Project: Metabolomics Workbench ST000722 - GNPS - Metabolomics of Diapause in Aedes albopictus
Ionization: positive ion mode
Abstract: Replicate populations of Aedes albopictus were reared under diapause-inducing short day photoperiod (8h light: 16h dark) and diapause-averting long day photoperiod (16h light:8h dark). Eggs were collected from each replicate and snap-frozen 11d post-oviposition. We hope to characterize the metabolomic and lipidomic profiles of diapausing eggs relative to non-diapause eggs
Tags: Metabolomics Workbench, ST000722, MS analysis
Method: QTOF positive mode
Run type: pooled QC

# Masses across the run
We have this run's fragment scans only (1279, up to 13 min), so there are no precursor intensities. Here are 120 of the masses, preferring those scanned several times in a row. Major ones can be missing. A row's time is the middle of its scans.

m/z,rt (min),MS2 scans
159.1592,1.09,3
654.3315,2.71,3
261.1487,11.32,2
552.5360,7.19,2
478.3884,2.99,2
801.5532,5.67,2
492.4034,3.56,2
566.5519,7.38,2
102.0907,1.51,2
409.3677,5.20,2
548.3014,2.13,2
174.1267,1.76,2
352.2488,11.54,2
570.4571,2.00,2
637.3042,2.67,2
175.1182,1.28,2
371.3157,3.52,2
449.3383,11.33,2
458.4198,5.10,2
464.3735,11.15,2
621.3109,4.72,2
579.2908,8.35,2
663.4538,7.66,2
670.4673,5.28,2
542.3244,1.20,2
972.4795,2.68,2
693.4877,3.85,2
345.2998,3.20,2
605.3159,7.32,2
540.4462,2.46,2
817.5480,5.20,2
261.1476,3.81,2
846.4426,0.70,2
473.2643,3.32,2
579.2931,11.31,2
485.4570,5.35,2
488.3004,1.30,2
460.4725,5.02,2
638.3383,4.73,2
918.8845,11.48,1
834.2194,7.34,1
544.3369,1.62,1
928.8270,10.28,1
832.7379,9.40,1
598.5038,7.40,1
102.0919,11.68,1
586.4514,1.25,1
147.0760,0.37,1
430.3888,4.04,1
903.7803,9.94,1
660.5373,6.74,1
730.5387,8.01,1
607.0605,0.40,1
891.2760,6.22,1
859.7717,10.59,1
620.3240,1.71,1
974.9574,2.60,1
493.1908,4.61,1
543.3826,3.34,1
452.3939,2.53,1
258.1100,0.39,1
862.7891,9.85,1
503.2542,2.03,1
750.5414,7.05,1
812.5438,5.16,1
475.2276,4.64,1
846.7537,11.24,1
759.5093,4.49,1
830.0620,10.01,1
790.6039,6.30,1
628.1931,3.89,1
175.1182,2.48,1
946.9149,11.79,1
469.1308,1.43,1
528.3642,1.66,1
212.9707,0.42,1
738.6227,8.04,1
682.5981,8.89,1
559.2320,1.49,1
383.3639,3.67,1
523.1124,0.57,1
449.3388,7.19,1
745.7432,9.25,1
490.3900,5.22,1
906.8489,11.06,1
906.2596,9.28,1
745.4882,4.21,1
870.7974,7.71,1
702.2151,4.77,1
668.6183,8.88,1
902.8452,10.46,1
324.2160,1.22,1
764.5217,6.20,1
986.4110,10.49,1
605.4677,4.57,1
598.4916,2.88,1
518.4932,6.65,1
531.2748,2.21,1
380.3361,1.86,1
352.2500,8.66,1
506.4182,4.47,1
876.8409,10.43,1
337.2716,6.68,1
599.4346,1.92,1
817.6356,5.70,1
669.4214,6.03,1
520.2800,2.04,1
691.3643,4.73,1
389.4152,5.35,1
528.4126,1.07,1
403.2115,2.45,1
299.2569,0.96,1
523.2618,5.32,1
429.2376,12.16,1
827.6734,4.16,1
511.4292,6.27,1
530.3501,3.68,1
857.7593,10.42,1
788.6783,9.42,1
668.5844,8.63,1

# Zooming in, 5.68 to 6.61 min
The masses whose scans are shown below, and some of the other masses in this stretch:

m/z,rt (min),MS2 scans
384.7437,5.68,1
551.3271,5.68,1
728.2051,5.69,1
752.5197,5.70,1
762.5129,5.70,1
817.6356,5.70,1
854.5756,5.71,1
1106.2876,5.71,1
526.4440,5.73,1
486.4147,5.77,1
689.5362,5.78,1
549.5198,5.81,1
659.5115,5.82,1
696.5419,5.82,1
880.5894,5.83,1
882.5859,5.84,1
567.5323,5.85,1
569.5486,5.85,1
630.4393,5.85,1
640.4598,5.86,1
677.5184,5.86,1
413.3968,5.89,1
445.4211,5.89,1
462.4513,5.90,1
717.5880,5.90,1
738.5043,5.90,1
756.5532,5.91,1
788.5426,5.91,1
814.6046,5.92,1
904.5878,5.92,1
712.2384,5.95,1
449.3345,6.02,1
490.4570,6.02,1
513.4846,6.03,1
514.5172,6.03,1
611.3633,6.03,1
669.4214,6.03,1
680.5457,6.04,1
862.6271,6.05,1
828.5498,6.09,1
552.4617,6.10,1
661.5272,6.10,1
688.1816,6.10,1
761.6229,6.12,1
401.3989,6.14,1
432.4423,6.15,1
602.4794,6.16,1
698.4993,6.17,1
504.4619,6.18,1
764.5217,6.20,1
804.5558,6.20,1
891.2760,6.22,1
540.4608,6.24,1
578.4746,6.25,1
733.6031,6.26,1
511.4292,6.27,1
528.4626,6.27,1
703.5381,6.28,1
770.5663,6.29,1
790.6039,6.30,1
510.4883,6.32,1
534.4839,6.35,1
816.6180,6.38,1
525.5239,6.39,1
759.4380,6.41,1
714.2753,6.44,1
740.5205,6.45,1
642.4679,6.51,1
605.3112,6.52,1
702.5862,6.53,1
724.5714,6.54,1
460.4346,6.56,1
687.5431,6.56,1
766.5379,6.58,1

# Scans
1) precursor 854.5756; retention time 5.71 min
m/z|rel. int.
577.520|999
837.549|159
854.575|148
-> Ion C43H85NO13P+, likely [M+NH4]+ of C43H81O13P; structure open. Class: Glycerophospholipids.
Peak assignments: 577.520 C37H69O4+; 837.549 C43H82O13P+ (NH3 lost); 854.575 precursor

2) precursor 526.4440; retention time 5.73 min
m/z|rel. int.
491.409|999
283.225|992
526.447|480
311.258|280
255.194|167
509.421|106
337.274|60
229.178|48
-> [M+NH4]+ of DG 14:1_14:1, C31H56O5 (rule-based lipid annotation).
Peak assignments: 229.178 C13H25O3+; 255.194 C15H27O3+; 283.225 C17H31O3+; 311.258 C19H35O3+; 337.274 C21H37O3+; 491.409 C31H55O4+ (H2O + NH3 lost); 509.421 C31H57O5+ (NH3 lost); 526.447 precursor

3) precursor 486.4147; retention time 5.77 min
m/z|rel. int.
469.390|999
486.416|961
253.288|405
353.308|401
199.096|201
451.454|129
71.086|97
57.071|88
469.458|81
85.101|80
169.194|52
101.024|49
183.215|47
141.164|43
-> Composition C28H56NO5+; not identified further.
Peak assignments: 71.086 C5H11+; 85.101 C6H13+; 101.024 C4H5O3+; 141.164 C10H21+; 169.194 C12H25+; 199.096 C10H15O4+; 253.288 C18H37+; 469.390 C28H53O5+ (NH3 lost); 486.416 precursor

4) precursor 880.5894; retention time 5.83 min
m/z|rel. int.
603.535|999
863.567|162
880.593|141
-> Ion C45H87NO13P+, likely [M+NH4]+ of C45H83O13P; structure open. Class: Glycerophospholipids.
Peak assignments: 603.535 C39H71O4+; 863.567 C45H84O13P+ (NH3 lost); 880.593 precursor

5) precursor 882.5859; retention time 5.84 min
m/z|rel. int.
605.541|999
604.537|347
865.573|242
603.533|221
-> Best ion formula, uncertain: C45H87NO13P+. What was isolated is the M+2 isotope of that ion.

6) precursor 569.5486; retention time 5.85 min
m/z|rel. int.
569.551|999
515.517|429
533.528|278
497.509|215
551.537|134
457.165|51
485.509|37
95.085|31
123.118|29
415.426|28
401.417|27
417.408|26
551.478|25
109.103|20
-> Best ion formula, uncertain: C36H73O4+.
Peak assignments: 95.085 C7H11+; 123.118 C9H15+; 485.509 C35H65+; 497.509 C36H65+; 515.517 C36H67O+ (3 H2O lost); 533.528 C36H69O2+ (2 H2O lost); 551.537 C36H71O3+ (H2O lost); 569.551 precursor

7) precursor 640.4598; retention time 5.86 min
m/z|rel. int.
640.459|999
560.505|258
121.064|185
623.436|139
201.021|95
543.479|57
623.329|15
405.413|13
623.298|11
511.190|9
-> Ion C36H66NO6S+, likely [M+H]+ of C36H65NO6S; structure open.
Peak assignments: 121.064 C8H9O+; 201.021 C8H9O4S+; 543.479 C36H63O3+ (H3NO3S lost); 560.505 C36H66NO3+ (SO3 lost); 623.436 C36H63O6S+ (NH3 lost); 640.459 precursor
Possible structures for C36H65NO6S [M+H]+ (probability): O=C(CCCCCCCCCCCCCCCCCCCCCCCCCCCO)NCCc1ccc(OS(=O)(=O)O)cc1 (in silico), p=0.20; none of these, p=0.80

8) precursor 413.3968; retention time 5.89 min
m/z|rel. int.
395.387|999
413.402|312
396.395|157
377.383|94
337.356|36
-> Best ion formula, uncertain: C26H53O3+.
Peak assignments: 395.387 C26H51O2+ (H2O lost); 413.402 precursor

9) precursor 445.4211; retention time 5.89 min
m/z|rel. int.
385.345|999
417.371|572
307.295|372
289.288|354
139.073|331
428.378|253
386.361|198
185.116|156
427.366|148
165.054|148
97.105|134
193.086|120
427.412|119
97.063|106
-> Losses from the precursor: H2O to 427.412.

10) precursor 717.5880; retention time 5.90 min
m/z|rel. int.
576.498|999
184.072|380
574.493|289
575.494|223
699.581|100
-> Ion C40H82N2O6P+, likely [M+H]+ of C40H81N2O6P; structure open. Class: Sphingolipids.
Peak assignments: 184.072 C5H15NO4P+; 574.493 C33H69NO4P+; 699.581 C40H80N2O5P+ (H2O lost)

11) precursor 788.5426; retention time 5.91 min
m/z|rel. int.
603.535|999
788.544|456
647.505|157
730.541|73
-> [M+H]+ of PS 36:2, C42H78NO10P (rule-based lipid annotation).
Peak assignments: 603.535 C39H71O4+; 788.544 precursor

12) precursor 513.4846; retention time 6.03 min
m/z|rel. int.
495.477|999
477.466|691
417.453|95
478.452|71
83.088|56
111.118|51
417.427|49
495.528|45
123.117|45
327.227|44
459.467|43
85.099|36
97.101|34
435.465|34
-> Tentative formulas, best first: C32H65O4+, score 0.79. The first would be C32H64O4 as [M+H]+. Under C32H65O4+: peaks explained: 495.477 C32H63O3+, 477.466 C32H61O2+, 123.117 C9H15+.

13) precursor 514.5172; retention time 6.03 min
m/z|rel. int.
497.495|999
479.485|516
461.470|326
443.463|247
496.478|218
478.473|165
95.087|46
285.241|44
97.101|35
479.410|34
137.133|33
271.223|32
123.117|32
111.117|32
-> Tentative formulas, best first: C32H68NO3+, score 0.81. Under C32H68NO3+: fragment formulas: 497.495 C32H65O3+, 479.485 C32H63O2+, 461.470 C32H61O+, 443.463 C32H59+.

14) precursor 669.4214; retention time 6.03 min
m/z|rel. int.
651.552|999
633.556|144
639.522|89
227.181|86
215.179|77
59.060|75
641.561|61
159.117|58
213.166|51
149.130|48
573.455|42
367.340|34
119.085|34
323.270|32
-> By mass alone: 159.117 C12H15+, 59.060 C2H7N2+.

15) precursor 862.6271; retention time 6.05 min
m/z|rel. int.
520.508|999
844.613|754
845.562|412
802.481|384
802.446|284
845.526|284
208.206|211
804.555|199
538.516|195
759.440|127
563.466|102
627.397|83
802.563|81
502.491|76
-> Ion C46H88NO13+, likely [M+H]+ of C46H87NO13; structure open. Class: Sphingolipids.
Peak assignments: 208.206 C14H26N+; 520.508 C34H66NO2+; 538.516 C34H68NO3+; 563.466 C35H63O5+; 627.397 C30H59O13+; 802.563 C43H80NO12+ (C3H8O lost); 844.613 C46H86NO12+ (H2O lost)

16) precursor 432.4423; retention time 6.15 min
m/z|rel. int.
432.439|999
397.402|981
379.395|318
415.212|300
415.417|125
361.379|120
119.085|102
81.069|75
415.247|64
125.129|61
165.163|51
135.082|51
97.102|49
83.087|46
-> Ion C26H58NO3+, likely [M+NH4]+ of C26H54O3; structure open.
Peak assignments: 81.069 C6H9+; 97.102 C7H13+; 165.163 C12H21+; 379.395 C26H51O+ (2 H2O + NH3 lost); 397.402 C26H53O2+ (H2O + NH3 lost); 432.439 precursor
Possible structures for C26H54O3 [M+NH4]+ (probability): hexacosane-1,3,25-triol, CC(O)CCCCCCCCCCCCCCCCCCCCCC(O)CCO, p=0.09; OCCCCCCCCCCCCCCCCCCCCCCCCC(O)CO (in silico), p=0.05; none of these, p=0.86

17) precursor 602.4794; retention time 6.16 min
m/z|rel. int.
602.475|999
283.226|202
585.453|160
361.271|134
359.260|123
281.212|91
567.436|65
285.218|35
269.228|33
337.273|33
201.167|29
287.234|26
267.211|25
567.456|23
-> Level 3: DG 34:6 | C37H60O5 | [M+NH4]+.
Peak assignments: 267.211 C20H27+; 269.228 C20H29+; 281.212 C17H29O3+; 283.226 C17H31O3+; 287.234 C20H31O+; 337.273 C21H37O3+; 359.260 C23H35O3+; 361.271 C23H37O3+; 567.436 C37H59O4+ (H2O + NH3 lost); 585.453 C37H61O5+ (NH3 lost); 602.475 precursor

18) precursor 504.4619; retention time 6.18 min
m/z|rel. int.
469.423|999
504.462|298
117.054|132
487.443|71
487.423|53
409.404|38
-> Tentative formulas, best first: C29H62NO5+, score 0.66. The first would be C29H58O5 as [M+NH4]+. Under C29H62NO5+: assigned ions: 469.423 C29H57O4+, 117.054 C5H9O3+. Losses from the precursor: H2O + NH3 to 469.423.

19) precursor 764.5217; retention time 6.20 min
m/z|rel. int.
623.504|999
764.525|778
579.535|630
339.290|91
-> Best ion formula, uncertain: C43H75NO8P+. Class: Glycerophospholipids.
Peak assignments: 339.290 C21H39O3+; 579.535 C37H71O4+; 623.504 C41H67O4+; 764.525 precursor

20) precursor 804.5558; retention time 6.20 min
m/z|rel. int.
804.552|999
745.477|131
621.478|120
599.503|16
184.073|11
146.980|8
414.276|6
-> Ion C44H80NNaO8P+, likely [M+Na]+ of C44H80NO8P; structure open. Class: Glycerophospholipids.
Peak assignments: 146.980 C2H5NaO4P+; 745.477 C41H71NaO8P+ (C3H9N lost); 804.552 precursor

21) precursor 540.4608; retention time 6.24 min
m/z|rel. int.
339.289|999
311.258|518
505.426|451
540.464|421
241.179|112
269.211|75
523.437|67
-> Fragments are those of a diacylglycerol. Mass fits DG 29:2, C32H58O5, as [M+NH4]+.
Peak assignments: 241.179 C14H25O3+; 269.211 C16H29O3+; 311.258 C19H35O3+; 339.289 C21H39O3+; 505.426 C32H57O4+ (H2O + NH3 lost); 523.437 C32H59O5+ (NH3 lost); 540.464 precursor

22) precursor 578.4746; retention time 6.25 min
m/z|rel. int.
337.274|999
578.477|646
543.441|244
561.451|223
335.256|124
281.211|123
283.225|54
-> Composition C33H65NNaO5+; not identified further. Another ion of the same compound would help confirm this.
Peak assignments: 281.211 C17H29O3+; 335.256 C19H36NaO3+; 337.274 C21H37O3+; 561.451 C33H62NaO5+ (NH3 lost); 578.477 precursor

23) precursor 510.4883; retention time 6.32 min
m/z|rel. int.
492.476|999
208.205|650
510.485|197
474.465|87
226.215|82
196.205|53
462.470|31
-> Ion C32H64NO3+, likely [M+H]+ of C32H63NO3; structure open. Class: Sphingolipids.
Peak assignments: 196.205 C13H26N+; 208.205 C14H26N+; 226.215 C14H28NO+; 474.465 C32H60NO+ (2 H2O lost); 492.476 C32H62NO2+ (H2O lost); 510.485 precursor

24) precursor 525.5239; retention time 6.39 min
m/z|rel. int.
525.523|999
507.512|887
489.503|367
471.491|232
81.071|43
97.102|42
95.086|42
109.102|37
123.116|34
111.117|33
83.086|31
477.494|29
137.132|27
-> Ion C34H69O3+, likely [M+H]+ of C34H68O3; structure open.
Peak assignments: 81.071 C6H9+; 95.086 C7H11+; 97.102 C7H13+; 471.491 C34H63+ (3 H2O lost); 489.503 C34H65O+ (2 H2O lost); 507.512 C34H67O2+ (H2O lost); 525.523 precursor

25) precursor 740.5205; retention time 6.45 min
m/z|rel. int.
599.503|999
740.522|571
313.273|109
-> Composition C41H75NO8P+; not identified further. Class: Glycerophospholipids.
Peak assignments: 313.273 C19H37O3+; 599.503 C39H67O4+; 740.522 precursor

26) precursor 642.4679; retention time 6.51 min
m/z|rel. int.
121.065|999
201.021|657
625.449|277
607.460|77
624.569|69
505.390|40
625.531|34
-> Tentative formulas, best first: C39H64NO6+, score 0.09.

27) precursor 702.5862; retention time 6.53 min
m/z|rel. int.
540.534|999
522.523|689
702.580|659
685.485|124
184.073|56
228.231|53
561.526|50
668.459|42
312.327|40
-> Tentative formulas, best first: C40H80NO8+, score 0.67. The first would be C40H79NO8 as [M+H]+. Under C40H80NO8+: fragment formulas: 561.526 C37H69O3+, 540.534 C34H70NO3+, 522.523 C34H68NO2+, 228.231 C14H30NO+. Losses from the precursor: C6H10O5 to 540.534, C6H12O6 to 522.523.

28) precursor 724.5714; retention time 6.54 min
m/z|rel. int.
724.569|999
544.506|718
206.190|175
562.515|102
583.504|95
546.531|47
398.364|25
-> Tentatively the lipid HexCer 34:0;O2 (C40H79NO8, [M+Na]+). Another ion of the same compound would help confirm this.
Peak assignments: 206.190 C14H24N+; 544.506 C34H67NNaO2+; 562.515 C34H69NNaO3+; 724.569 precursor

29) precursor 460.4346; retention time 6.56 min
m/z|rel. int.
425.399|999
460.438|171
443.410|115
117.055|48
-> Ion C27H58NO4+, likely [M+NH4]+ of C27H54O4; structure open. Class: Glycerolipids.
Peak assignments: 117.055 C5H9O3+; 425.399 C27H53O3+ (H2O + NH3 lost); 443.410 C27H55O4+ (NH3 lost); 460.438 precursor

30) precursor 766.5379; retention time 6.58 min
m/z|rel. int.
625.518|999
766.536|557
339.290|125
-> Composition C43H77NO8P+; not identified further. Class: Glycerophospholipids.
Peak assignments: 339.290 C21H39O3+; 625.518 C41H69O4+; 766.536 precursor

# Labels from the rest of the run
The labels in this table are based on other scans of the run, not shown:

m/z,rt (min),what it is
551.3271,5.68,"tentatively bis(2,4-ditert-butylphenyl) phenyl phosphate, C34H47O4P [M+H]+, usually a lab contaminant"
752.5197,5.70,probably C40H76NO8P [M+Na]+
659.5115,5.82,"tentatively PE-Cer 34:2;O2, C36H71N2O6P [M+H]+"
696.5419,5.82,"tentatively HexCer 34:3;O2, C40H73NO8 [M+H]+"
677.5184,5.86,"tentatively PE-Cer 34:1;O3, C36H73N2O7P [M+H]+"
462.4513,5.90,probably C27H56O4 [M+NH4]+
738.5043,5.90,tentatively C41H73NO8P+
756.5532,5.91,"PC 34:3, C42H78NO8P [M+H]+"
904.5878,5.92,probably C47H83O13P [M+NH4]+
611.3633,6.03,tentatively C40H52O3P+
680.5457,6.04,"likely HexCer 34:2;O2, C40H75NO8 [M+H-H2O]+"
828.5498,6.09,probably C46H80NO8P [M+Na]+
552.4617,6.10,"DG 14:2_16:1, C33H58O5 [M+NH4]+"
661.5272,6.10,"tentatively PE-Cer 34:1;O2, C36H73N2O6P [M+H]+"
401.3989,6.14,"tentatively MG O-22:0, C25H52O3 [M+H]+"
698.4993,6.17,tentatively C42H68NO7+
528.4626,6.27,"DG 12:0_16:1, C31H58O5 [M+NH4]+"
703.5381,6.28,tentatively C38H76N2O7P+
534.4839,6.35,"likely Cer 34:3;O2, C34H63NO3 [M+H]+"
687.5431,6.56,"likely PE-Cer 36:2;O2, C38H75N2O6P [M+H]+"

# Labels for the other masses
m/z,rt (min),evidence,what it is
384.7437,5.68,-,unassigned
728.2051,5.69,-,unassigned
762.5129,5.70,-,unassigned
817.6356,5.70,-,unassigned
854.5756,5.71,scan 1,probably C43H81O13P [M+NH4]+
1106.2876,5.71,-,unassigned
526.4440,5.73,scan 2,"DG 14:1_14:1, C31H56O5 [M+NH4]+"
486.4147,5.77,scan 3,C28H56NO5+
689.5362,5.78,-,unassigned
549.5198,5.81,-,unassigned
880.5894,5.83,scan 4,probably C45H83O13P [M+NH4]+
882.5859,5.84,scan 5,perhaps an isotope peak of C45H87NO13P+
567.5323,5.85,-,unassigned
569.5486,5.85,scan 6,tentatively C36H73O4+
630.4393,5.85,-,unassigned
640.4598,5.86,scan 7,probably C36H65NO6S [M+H]+
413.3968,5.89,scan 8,tentatively C26H53O3+
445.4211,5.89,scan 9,unassigned
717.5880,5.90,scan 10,probably C40H81N2O6P [M+H]+
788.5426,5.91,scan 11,"PS 36:2, C42H78NO10P [M+H]+"
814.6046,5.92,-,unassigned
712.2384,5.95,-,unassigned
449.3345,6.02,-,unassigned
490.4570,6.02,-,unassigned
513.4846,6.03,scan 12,unassigned
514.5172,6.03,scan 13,unassigned
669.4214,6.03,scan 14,unassigned
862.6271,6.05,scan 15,probably C46H87NO13 [M+H]+
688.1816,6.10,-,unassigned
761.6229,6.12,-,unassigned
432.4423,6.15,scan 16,probably C26H54O3 [M+NH4]+
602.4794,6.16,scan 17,"DG 34:6, C37H60O5 [M+NH4]+"
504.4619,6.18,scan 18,unassigned
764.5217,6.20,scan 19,tentatively C43H75NO8P+
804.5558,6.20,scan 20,probably C44H80NO8P [M+Na]+
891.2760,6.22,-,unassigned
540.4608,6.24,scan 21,"DG 29:2, C32H58O5 [M+NH4]+"
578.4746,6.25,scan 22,probably C33H65NNaO5+
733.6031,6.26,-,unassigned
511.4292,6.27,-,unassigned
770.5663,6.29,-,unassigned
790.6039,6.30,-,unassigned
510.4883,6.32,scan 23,probably C32H63NO3 [M+H]+
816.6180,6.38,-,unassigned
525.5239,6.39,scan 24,probably C34H68O3 [M+H]+
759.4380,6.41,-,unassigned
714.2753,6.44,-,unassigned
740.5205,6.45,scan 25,C41H75NO8P+
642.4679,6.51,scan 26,unassigned
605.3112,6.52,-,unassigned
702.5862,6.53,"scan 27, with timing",probably [M+H]+ of the molecule that gives 724.5714 (tentatively HexCer 34:0;O2)
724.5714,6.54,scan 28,"tentatively HexCer 34:0;O2, C40H79NO8 [M+Na]+"
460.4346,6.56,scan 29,probably C27H54O4 [M+NH4]+
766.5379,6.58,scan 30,C43H77NO8P+

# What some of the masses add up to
- At 6.54 min, 2 masses probably come from one molecule, tentatively HexCer 34:0;O2 (C40H79NO8): 724.5714 [M+Na]+ and 702.5862 [M+H]+.